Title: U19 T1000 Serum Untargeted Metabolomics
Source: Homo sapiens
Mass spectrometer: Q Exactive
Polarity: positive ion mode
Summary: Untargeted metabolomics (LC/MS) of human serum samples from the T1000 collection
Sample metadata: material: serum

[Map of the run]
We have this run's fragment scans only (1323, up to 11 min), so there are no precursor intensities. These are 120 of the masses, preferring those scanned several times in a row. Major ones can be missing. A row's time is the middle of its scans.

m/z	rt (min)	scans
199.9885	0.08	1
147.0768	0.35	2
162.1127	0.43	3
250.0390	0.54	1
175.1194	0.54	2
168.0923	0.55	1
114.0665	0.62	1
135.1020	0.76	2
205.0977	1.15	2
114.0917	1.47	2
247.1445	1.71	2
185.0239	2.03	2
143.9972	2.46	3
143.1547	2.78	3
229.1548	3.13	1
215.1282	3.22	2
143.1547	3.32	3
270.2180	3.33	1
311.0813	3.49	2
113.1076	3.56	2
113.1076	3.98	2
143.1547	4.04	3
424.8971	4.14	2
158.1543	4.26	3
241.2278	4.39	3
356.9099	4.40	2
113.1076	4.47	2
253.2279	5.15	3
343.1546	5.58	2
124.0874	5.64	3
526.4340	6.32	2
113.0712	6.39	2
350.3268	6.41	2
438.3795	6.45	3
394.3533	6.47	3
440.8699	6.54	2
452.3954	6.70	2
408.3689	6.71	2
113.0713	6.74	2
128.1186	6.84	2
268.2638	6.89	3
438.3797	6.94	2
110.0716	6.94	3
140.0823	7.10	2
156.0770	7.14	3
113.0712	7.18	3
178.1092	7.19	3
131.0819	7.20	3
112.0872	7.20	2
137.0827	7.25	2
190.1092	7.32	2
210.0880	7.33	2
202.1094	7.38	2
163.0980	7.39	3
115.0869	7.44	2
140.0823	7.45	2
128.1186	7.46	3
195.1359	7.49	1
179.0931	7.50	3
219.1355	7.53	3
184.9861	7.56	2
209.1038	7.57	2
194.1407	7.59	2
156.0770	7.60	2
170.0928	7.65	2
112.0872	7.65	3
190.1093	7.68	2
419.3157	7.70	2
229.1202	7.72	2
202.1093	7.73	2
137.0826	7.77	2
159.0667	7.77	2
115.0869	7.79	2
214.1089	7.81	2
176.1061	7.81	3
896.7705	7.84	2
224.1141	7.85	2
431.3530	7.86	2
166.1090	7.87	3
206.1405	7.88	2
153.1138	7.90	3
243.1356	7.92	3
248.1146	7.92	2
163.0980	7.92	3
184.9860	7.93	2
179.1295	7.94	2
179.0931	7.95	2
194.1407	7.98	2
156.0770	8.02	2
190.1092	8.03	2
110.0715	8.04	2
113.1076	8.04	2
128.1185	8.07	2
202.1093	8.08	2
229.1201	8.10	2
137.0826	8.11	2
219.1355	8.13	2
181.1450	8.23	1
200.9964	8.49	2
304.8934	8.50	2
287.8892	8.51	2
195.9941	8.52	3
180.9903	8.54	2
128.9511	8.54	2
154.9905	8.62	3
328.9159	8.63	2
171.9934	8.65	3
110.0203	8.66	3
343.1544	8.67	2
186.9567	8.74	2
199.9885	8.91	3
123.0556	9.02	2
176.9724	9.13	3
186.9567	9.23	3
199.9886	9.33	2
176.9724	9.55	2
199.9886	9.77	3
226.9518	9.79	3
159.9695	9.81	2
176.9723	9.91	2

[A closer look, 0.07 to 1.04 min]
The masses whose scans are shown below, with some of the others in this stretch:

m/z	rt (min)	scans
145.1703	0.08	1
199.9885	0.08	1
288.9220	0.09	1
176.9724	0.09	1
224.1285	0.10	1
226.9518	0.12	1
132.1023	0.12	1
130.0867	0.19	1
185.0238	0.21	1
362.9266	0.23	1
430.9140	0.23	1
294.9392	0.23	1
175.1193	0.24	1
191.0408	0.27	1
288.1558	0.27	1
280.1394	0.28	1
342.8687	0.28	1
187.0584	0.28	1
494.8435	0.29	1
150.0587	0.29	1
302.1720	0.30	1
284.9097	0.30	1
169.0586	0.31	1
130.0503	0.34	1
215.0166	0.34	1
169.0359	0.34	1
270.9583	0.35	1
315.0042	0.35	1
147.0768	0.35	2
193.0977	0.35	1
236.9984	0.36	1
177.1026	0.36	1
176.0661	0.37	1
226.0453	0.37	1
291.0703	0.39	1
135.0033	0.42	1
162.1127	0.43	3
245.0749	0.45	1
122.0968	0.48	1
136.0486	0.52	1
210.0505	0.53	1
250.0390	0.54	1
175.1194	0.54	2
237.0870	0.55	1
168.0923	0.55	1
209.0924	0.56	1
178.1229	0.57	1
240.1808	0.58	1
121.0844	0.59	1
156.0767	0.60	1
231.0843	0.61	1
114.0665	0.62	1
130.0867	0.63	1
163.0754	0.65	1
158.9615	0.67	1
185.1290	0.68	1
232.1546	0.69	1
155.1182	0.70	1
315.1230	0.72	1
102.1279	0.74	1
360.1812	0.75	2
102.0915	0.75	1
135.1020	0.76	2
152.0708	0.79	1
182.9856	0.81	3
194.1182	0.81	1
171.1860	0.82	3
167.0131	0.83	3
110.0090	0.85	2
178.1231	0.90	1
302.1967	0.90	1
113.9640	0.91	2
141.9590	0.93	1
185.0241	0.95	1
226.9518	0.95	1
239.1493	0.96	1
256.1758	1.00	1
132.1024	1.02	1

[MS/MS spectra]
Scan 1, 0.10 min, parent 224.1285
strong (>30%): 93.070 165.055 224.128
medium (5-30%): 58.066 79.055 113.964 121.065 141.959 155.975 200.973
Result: Peaks explained: 165.055 C9H9O3+, 121.065 C8H9O+, 93.070 C7H9+, 58.066 C3H8N+. Composition C12H18NO3+; not identified further. (p = 1.00)

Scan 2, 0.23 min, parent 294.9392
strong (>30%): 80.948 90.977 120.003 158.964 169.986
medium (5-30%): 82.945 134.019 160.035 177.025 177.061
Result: Likely salt cluster ion. (p = 0.97)

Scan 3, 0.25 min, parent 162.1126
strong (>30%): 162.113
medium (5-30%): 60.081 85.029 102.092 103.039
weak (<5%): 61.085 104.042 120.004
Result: Fragment formulas: 103.039 C4H7O3+, 60.081 C3H10N+. Composition C7H16NO3+; not identified further. (p = 1.00)

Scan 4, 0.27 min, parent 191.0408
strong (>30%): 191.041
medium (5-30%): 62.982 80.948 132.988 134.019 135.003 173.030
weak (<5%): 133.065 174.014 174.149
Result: Mass differences fit NH3 to 174.014, H2O to 173.030.

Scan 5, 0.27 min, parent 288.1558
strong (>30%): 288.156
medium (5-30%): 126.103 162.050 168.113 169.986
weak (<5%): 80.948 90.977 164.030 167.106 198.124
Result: Mass differences fit C6H10O5 to 126.103. By mass alone: 168.113 C8H14N3O+, 126.103 C6H12N3+.

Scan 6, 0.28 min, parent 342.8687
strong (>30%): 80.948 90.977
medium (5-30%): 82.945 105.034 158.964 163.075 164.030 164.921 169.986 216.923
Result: Likely inorganic or metal-containing ion. (p = 0.80)

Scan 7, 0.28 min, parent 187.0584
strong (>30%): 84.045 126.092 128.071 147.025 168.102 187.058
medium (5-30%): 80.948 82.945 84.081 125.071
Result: By mass alone: 84.045 C4H6NO+. Commonly read as 84.045 (glutamate or glutamine fragment), though other structures fit.

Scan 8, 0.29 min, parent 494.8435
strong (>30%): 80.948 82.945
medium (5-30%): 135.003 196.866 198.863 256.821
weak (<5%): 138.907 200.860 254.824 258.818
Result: Likely inorganic or metal-containing ion. (p = 0.80)

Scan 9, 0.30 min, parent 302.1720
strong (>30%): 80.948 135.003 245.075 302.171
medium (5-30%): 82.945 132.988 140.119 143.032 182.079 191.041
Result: Mass differences fit C6H10O5 to 140.119. By mass alone: 140.119 C7H14N3+.

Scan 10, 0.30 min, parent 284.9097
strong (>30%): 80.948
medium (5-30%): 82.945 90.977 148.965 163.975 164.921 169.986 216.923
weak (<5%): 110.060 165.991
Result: Likely inorganic or metal-containing ion. (p = 0.80)

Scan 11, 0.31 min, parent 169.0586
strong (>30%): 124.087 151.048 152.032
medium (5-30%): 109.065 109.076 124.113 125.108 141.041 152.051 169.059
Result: Mass differences fit NH3 to 152.032, H2O to 151.048. Peaks explained: 152.032 C5H7NNaO3+, 151.048 C5H8N2NaO2+. Composition C5H10N2NaO3+; not identified further.

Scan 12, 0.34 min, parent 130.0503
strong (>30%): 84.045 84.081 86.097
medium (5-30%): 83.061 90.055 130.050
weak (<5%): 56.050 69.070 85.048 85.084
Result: Mass differences fit CH2O2 to 84.045. Likely Pyroglutamic acid, O=C1CCC(C(=O)O)N1 (C5H7NO3, [M+H]+).

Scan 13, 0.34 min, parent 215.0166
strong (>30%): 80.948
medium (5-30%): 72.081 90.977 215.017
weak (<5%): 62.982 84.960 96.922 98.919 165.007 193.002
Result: Likely inorganic or metal-containing ion. (p = 0.80)

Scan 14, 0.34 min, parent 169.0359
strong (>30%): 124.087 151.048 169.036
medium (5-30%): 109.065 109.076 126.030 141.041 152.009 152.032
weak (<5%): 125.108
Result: Mass differences fit NH3 to 152.009, CO to 141.041, HNCO to 126.030. Assigned product ions: 141.041 C4H5N4O2+, 126.030 C4H4N3O2+. Composition C5H5N4O3+; not identified further.

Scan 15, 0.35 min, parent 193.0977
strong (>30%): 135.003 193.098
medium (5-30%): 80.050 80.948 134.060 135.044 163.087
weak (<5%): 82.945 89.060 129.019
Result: Ion formula probably C10H13N2O2+. Another ion of the same compound would help confirm this. Some main peaks are unassigned, so the spectrum may be mixed.

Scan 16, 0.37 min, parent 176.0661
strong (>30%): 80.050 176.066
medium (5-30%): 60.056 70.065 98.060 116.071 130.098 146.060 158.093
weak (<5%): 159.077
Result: Ion formula probably C5H10N3O4+. May be an in-source fragment.

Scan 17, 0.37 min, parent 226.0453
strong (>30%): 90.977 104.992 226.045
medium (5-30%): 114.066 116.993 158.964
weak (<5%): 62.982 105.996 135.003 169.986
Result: Likely inorganic or metal-containing ion. (p = 0.80)

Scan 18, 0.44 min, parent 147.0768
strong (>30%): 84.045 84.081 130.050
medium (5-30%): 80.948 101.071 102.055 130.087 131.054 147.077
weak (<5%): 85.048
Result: The precursor loses H3N (ammonia) to 130.050. Glutamine, C5H10N2O3, [M+H]+, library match (level 2). SMILES N=C(O)CCC(N)C(=O)O No standard was run, so an isomer is possible.

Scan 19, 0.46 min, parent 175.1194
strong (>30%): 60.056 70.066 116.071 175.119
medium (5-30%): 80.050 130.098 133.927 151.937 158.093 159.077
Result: Assigned product ions: 116.071 C5H10NO2+, 70.066 C4H8N+. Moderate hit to Arginine, N=C(N)NCCCC(N)C(=O)O; C6H14N4O2 as [M+H]+. The formula is firmer than the structure.

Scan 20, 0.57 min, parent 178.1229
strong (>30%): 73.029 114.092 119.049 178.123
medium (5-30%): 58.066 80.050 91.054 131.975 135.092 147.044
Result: Assigned product ions: 119.049 C8H7O+, 114.092 C6H12NO+, 58.066 C3H8N+. Composition C11H16NO+; not identified further. (p = 0.96)

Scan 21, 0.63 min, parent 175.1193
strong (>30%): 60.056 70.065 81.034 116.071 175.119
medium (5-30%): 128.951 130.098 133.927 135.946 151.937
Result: Peaks explained: 130.098 C5H12N3O+, 116.071 C5H10NO2+, 70.065 C4H8N+. Likely formula C6H14N4O2 ([M+H]+, ion C6H15N4O2+). (p = 0.95).
Possible structures for C6H14N4O2 [M+H]+ (probability): Arginine, NC(N)=NCCCC(N)C(=O)O (0.35) | not listed (0.65)

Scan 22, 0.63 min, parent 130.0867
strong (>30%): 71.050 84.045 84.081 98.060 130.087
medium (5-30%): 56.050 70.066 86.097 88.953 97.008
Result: Mass differences fit CH4O to 98.060, CO2 to 86.097, CH2O2 to 84.081, C2H6O to 84.045. Likely formula C6H11NO2 ([M+H]+, ion C6H12NO2+). (p = 0.75)

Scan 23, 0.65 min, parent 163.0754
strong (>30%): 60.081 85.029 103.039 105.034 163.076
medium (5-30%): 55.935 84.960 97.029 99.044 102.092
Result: Mass differences fit C6H6 to 85.029. Fragments: 105.034 C7H5O+, 99.044 C5H7O2+, 97.029 C5H5O2+, 85.029 C4H5O2+. [M+H]+ of C10H10O2; best candidate, uncertain: Benzoylacetone, CC(=O)CC(=O)c1ccccc1. (p = 0.58).
Possible structures for C10H10O2 [M+H]+ (probability): Benzoylacetone, CC(=O)CC(=O)c1ccccc1 (0.58) | not listed (0.42)

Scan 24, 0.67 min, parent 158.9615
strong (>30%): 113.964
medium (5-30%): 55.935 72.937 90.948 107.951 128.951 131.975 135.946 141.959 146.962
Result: Likely salt cluster ion. (p = 0.80)

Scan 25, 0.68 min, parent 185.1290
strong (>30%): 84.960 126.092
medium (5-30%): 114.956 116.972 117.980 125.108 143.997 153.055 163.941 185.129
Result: Mass differences fit C2H4O2 to 125.108. Assigned ions: 126.092 C7H12NO+, 125.108 C7H13N2+. Likely formula C9H16N2O2 ([M+H]+, ion C9H17N2O2+). Some main peaks are unassigned, so the spectrum may be mixed.

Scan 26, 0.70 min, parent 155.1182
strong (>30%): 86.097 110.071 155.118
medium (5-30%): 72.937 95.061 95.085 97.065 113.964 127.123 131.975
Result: Mass differences fit CO to 127.123. Ion formula probably C8H15N2O+. (p = 0.81).
Possible structures for C8H14N2O [M+H]+ (probability): 2-methylidene-5-(2-methylpropyl)imidazolidin-4-one, C=C1NC(=O)C(CC(C)C)N1 (0.18) | not listed (0.82)

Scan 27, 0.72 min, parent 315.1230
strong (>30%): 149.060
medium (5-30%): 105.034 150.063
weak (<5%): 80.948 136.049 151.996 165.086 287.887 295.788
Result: Assigned product ions: 149.060 C9H9O2+, 105.034 C7H5O+. [M+H]+ of C18H18O5; best candidate, uncertain: Diethylene glycol dibenzoate, O=C(OCCOCCOC(=O)c1ccccc1)c1ccccc1. (p = 0.68).
Possible structures for C18H18O5 [M+H]+ (probability): Diethylene glycol dibenzoate, O=C(OCCOCCOC(=O)c1ccccc1)c1ccccc1 (0.68) | not listed (0.32)

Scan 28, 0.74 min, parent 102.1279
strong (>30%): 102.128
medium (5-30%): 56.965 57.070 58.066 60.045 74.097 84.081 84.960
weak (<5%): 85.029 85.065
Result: Mass differences fit C2H4 to 74.097, C2H7N to 57.070. Fragments: 74.097 C4H12N+, 58.066 C3H8N+, 57.070 C4H9+. Likely formula C6H15N ([M+H]+, ion C6H16N+).

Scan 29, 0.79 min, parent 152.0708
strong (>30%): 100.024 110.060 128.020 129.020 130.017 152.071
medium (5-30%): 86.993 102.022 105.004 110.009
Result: Mass differences fit C2H2O to 110.060. Composition C8H10NO2+; not identified further. Some main peaks are unassigned, so the spectrum may be mixed.

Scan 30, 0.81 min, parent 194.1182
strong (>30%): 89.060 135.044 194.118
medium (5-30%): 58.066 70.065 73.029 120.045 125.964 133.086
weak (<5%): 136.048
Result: Mass differences fit C3H9N to 135.044. Fragment formulas: 135.044 C8H7O2+, 70.065 C4H8N+, 58.066 C3H8N+. Ion formula probably C11H16NO2+. (p = 0.66).
Possible structures for C11H16NO2 [M]+ (probability): (3-carboxyphenyl)methyl-trimethylazanium, C[N+](C)(C)Cc1cccc(C(=O)O)c1 (0.39) | (4-carboxyphenyl)methyl-trimethylazanium, C[N+](C)(C)Cc1ccc(C(=O)O)cc1 (0.05) | not listed (0.56)

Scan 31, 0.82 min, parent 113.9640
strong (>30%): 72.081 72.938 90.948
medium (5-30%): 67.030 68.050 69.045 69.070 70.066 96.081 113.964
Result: Reads as iron adduct ion (FeC2H4NO+). A better scan would help confirm this. (p = 0.95)

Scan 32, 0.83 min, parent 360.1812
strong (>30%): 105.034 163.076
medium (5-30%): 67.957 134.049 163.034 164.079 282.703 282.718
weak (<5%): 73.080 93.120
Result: [M+NH4]+ of C20H22O5; best candidate, uncertain: Di(propylene glycol) dibenzoate, CC(COCC(C)OC(=O)c1ccccc1)OC(=O)c1ccccc1. (p = 0.56). Class: Benzene and substituted derivatives. A better scan would help confirm this.
Possible structures for C20H22O5 [M+NH4]+ (probability): Di(propylene glycol) dibenzoate, CC(COCC(C)OC(=O)c1ccccc1)OC(=O)c1ccccc1 (0.56) | 2-(2-benzoyloxypropoxy)propyl benzoate, CC(COC(=O)c1ccccc1)OCC(C)OC(=O)c1ccccc1 (0.10) | 2-(1-benzoyloxypropan-2-yloxy)propyl benzoate, CC(COC(=O)c1ccccc1)OC(C)COC(=O)c1ccccc1 (0.05) | 3-(3-benzoyloxypropoxy)propyl benzoate, O=C(OCCCOCCCOC(=O)c1ccccc1)c1ccccc1 (0.04) | not listed (0.25)

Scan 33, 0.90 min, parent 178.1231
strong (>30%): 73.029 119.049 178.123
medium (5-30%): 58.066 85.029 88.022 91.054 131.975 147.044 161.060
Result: Mass differences fit C3H9N to 119.049. Assigned ions: 119.049 C8H7O+, 91.054 C7H7+, 58.066 C3H8N+. Ion formula probably C11H16NO+.

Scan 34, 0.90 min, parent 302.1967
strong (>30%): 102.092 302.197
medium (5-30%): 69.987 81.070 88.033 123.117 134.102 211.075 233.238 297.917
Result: Likely formula C15H27NO5 ([M+H]+, ion C15H28NO5+). A better scan would help confirm this. (p = 0.90).
Possible structures for C15H27NO5 [M+H]+ (probability): CC1(C)CC(OC(=O)CCC(=O)O)CC(C)(C)N1CCO (0.39) | CCON1C(C)(C)CC(OC(=O)CCC(=O)O)CC1(C)C (0.08) | CC(O)N1C(C)(C)CC(OC(=O)CCC(=O)O)CC1(C)C (0.04) | not listed (0.49)

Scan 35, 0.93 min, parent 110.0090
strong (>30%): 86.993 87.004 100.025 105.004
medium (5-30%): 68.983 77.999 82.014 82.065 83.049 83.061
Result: Reads as magnesium adduct ion (MgC3H4NO2+). (p = 0.96)

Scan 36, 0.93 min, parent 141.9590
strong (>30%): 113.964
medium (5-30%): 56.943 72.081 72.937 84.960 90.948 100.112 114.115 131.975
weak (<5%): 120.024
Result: Likely inorganic or metal-containing ion. (p = 0.80)

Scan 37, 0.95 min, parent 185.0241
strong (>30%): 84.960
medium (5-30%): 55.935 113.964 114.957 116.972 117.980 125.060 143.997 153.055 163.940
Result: Likely inorganic or metal-containing ion. A better scan would help confirm this. (p = 0.78)

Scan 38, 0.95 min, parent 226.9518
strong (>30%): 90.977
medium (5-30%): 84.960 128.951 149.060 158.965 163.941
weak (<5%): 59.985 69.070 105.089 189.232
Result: Likely salt cluster ion. (p = 0.80)

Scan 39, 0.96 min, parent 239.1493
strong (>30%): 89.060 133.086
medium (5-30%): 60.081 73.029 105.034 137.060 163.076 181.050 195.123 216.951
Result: Assigned ions: 133.086 C6H13O3+, 89.060 C4H9O2+, 73.029 C3H5O2+. [M+H]+ of C10H22O6; best candidate, uncertain: pentaethylene glycol, OCCOCCOCCOCCOCCO. (p = 0.52).
Possible structures for C10H22O6 [M+H]+ (probability): pentaethylene glycol, OCCOCCOCCOCCOCCO (0.52) | not listed (0.48)

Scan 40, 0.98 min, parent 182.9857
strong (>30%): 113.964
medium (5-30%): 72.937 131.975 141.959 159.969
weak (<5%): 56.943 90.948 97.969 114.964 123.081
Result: Likely inorganic or metal-containing ion. (p = 0.80)

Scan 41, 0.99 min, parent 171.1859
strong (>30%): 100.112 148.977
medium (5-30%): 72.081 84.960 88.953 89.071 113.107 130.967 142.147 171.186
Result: Peaks explained: 100.112 C6H14N+, 72.081 C4H10N+. Likely formula C10H22N2 ([M+H]+, ion C10H23N2+). (p = 0.84)

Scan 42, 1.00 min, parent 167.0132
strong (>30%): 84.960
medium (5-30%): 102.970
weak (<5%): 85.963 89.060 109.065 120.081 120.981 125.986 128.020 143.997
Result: Likely inorganic or metal-containing ion. (p = 0.80)

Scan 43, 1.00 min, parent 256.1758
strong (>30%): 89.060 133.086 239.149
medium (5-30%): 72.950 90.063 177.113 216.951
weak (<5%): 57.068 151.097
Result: Elutes with scan 39, and the two masses fit one molecule, C10H22O6, as [M+H]+ there and [M+NH4]+ here. Fragment formulas: 133.086 C6H13O3+, 89.060 C4H9O2+. pentaethylene glycol, OCCOCCOCCOCCOCCO; C10H22O6, [M+NH4]+. No standard was run. (p = 0.91). Class: Organooxygen compounds.
Possible structures for C10H22O6 [M+NH4]+ (probability): pentaethylene glycol, OCCOCCOCCOCCOCCO (0.91) | not listed (0.09)

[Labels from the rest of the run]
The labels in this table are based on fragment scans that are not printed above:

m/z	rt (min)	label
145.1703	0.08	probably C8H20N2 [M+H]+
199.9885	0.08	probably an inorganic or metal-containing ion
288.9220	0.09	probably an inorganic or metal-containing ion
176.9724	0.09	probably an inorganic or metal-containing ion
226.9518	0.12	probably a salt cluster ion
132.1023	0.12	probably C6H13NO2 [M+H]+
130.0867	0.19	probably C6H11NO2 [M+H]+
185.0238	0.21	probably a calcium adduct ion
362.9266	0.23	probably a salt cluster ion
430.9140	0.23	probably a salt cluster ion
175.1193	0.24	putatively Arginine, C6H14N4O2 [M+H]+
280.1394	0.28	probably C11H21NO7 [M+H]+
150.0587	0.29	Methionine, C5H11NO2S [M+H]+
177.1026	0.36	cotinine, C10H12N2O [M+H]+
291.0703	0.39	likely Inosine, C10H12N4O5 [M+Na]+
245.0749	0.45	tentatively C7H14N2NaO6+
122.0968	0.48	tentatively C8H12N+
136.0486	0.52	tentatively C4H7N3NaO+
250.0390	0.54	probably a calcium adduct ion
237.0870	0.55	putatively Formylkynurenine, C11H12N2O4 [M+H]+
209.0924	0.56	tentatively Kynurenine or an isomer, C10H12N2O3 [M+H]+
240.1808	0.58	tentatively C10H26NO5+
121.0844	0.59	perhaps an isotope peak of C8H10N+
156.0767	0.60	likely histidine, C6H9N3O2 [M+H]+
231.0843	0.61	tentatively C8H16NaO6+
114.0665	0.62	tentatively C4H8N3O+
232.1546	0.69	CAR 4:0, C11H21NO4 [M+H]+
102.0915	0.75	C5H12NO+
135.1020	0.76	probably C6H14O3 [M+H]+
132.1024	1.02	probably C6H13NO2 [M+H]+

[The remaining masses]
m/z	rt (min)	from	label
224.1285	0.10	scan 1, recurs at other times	C12H18NO3+ (perhaps background, or a peak's tail)
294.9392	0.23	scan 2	probably a salt cluster ion
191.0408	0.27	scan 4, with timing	probably [M+2Na-H]+ of the molecule that gives 147.0768 (putatively Glutamine)
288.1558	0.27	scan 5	not assigned
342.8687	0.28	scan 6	probably an inorganic or metal-containing ion
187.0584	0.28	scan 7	not assigned
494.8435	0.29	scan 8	probably an inorganic or metal-containing ion
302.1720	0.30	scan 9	not assigned
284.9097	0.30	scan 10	probably an inorganic or metal-containing ion
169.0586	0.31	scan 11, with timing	probably [M+Na]+ of the molecule that gives 147.0768 (putatively Glutamine)
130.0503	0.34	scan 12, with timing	likely Pyroglutamic acid, C5H7NO3 [M+H]+, though it may just be [M+H-NH3]+ of the molecule that gives 147.0768 (putatively Glutamine)
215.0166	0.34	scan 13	probably an inorganic or metal-containing ion
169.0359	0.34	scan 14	probably C5H5N4O3+
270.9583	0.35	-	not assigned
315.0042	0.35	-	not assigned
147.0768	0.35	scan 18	putatively Glutamine, C5H10N2O3 [M+H]+
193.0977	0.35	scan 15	tentatively C10H13N2O2+ (the spectrum may be mixed)
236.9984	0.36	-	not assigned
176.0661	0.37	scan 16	tentatively C5H10N3O4+
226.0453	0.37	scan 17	probably an inorganic or metal-containing ion
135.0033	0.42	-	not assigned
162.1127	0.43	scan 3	C7H16NO3+
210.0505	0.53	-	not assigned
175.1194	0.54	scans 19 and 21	tentatively Arginine or an isomer, C6H14N4O2 [M+H]+
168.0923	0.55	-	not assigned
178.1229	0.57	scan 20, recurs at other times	C11H16NO+ (perhaps background, or a peak's tail)
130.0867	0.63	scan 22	probably C6H11NO2 [M+H]+
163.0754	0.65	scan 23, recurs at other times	tentatively Benzoylacetone, C10H10O2 [M+H]+ (perhaps background, or a peak's tail)
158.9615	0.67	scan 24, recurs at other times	probably a salt cluster ion (perhaps background, or a peak's tail)
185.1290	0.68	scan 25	probably C9H16N2O2 [M+H]+ (the spectrum may be mixed)
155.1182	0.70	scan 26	tentatively C8H15N2O+
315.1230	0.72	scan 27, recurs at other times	tentatively Diethylene glycol dibenzoate, C18H18O5 [M+H]+, usually a lab contaminant (perhaps background, or a peak's tail)
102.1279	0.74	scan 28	probably C6H15N [M+H]+
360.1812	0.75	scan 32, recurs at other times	tentatively Di(propylene glycol) dibenzoate, C20H22O5 [M+NH4]+, usually a lab contaminant (perhaps background, or a peak's tail)
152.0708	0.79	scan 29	probably C8H10NO2+ (the spectrum may be mixed)
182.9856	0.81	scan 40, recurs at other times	probably an inorganic or metal-containing ion (perhaps background, or a peak's tail)
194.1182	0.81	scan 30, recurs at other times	tentatively C11H16NO2+ (perhaps background, or a peak's tail)
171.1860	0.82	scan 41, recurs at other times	probably C10H22N2 [M+H]+ (perhaps background, or a peak's tail)
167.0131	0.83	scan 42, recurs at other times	probably an inorganic or metal-containing ion (perhaps background, or a peak's tail)
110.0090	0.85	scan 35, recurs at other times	probably a magnesium adduct ion (perhaps background, or a peak's tail)
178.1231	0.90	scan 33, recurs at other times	tentatively C11H16NO+ (perhaps background, or a peak's tail)
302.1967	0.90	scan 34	probably C15H27NO5 [M+H]+
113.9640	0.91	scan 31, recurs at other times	probably an iron adduct ion (perhaps background, or a peak's tail)
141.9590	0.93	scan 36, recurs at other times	probably an inorganic or metal-containing ion (perhaps background, or a peak's tail)
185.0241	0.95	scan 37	probably an inorganic or metal-containing ion
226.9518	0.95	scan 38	probably a salt cluster ion
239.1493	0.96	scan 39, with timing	probably [M+H]+ of the molecule that gives 256.1758 (pentaethylene glycol), usually a lab contaminant
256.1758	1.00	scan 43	pentaethylene glycol, C10H22O6 [M+NH4]+, usually a lab contaminant

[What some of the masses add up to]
- At 0.35 min, 3 masses probably come from one molecule, putatively Glutamine (C5H10N2O3): 147.0768 [M+H]+, 169.0586 [M+Na]+ and 191.0408 [M+2Na-H]+.
- At 1.00 min, 2 masses probably come from one molecule, pentaethylene glycol (C10H22O6), usually a lab contaminant: 256.1758 [M+NH4]+ and 239.1493 [M+H]+.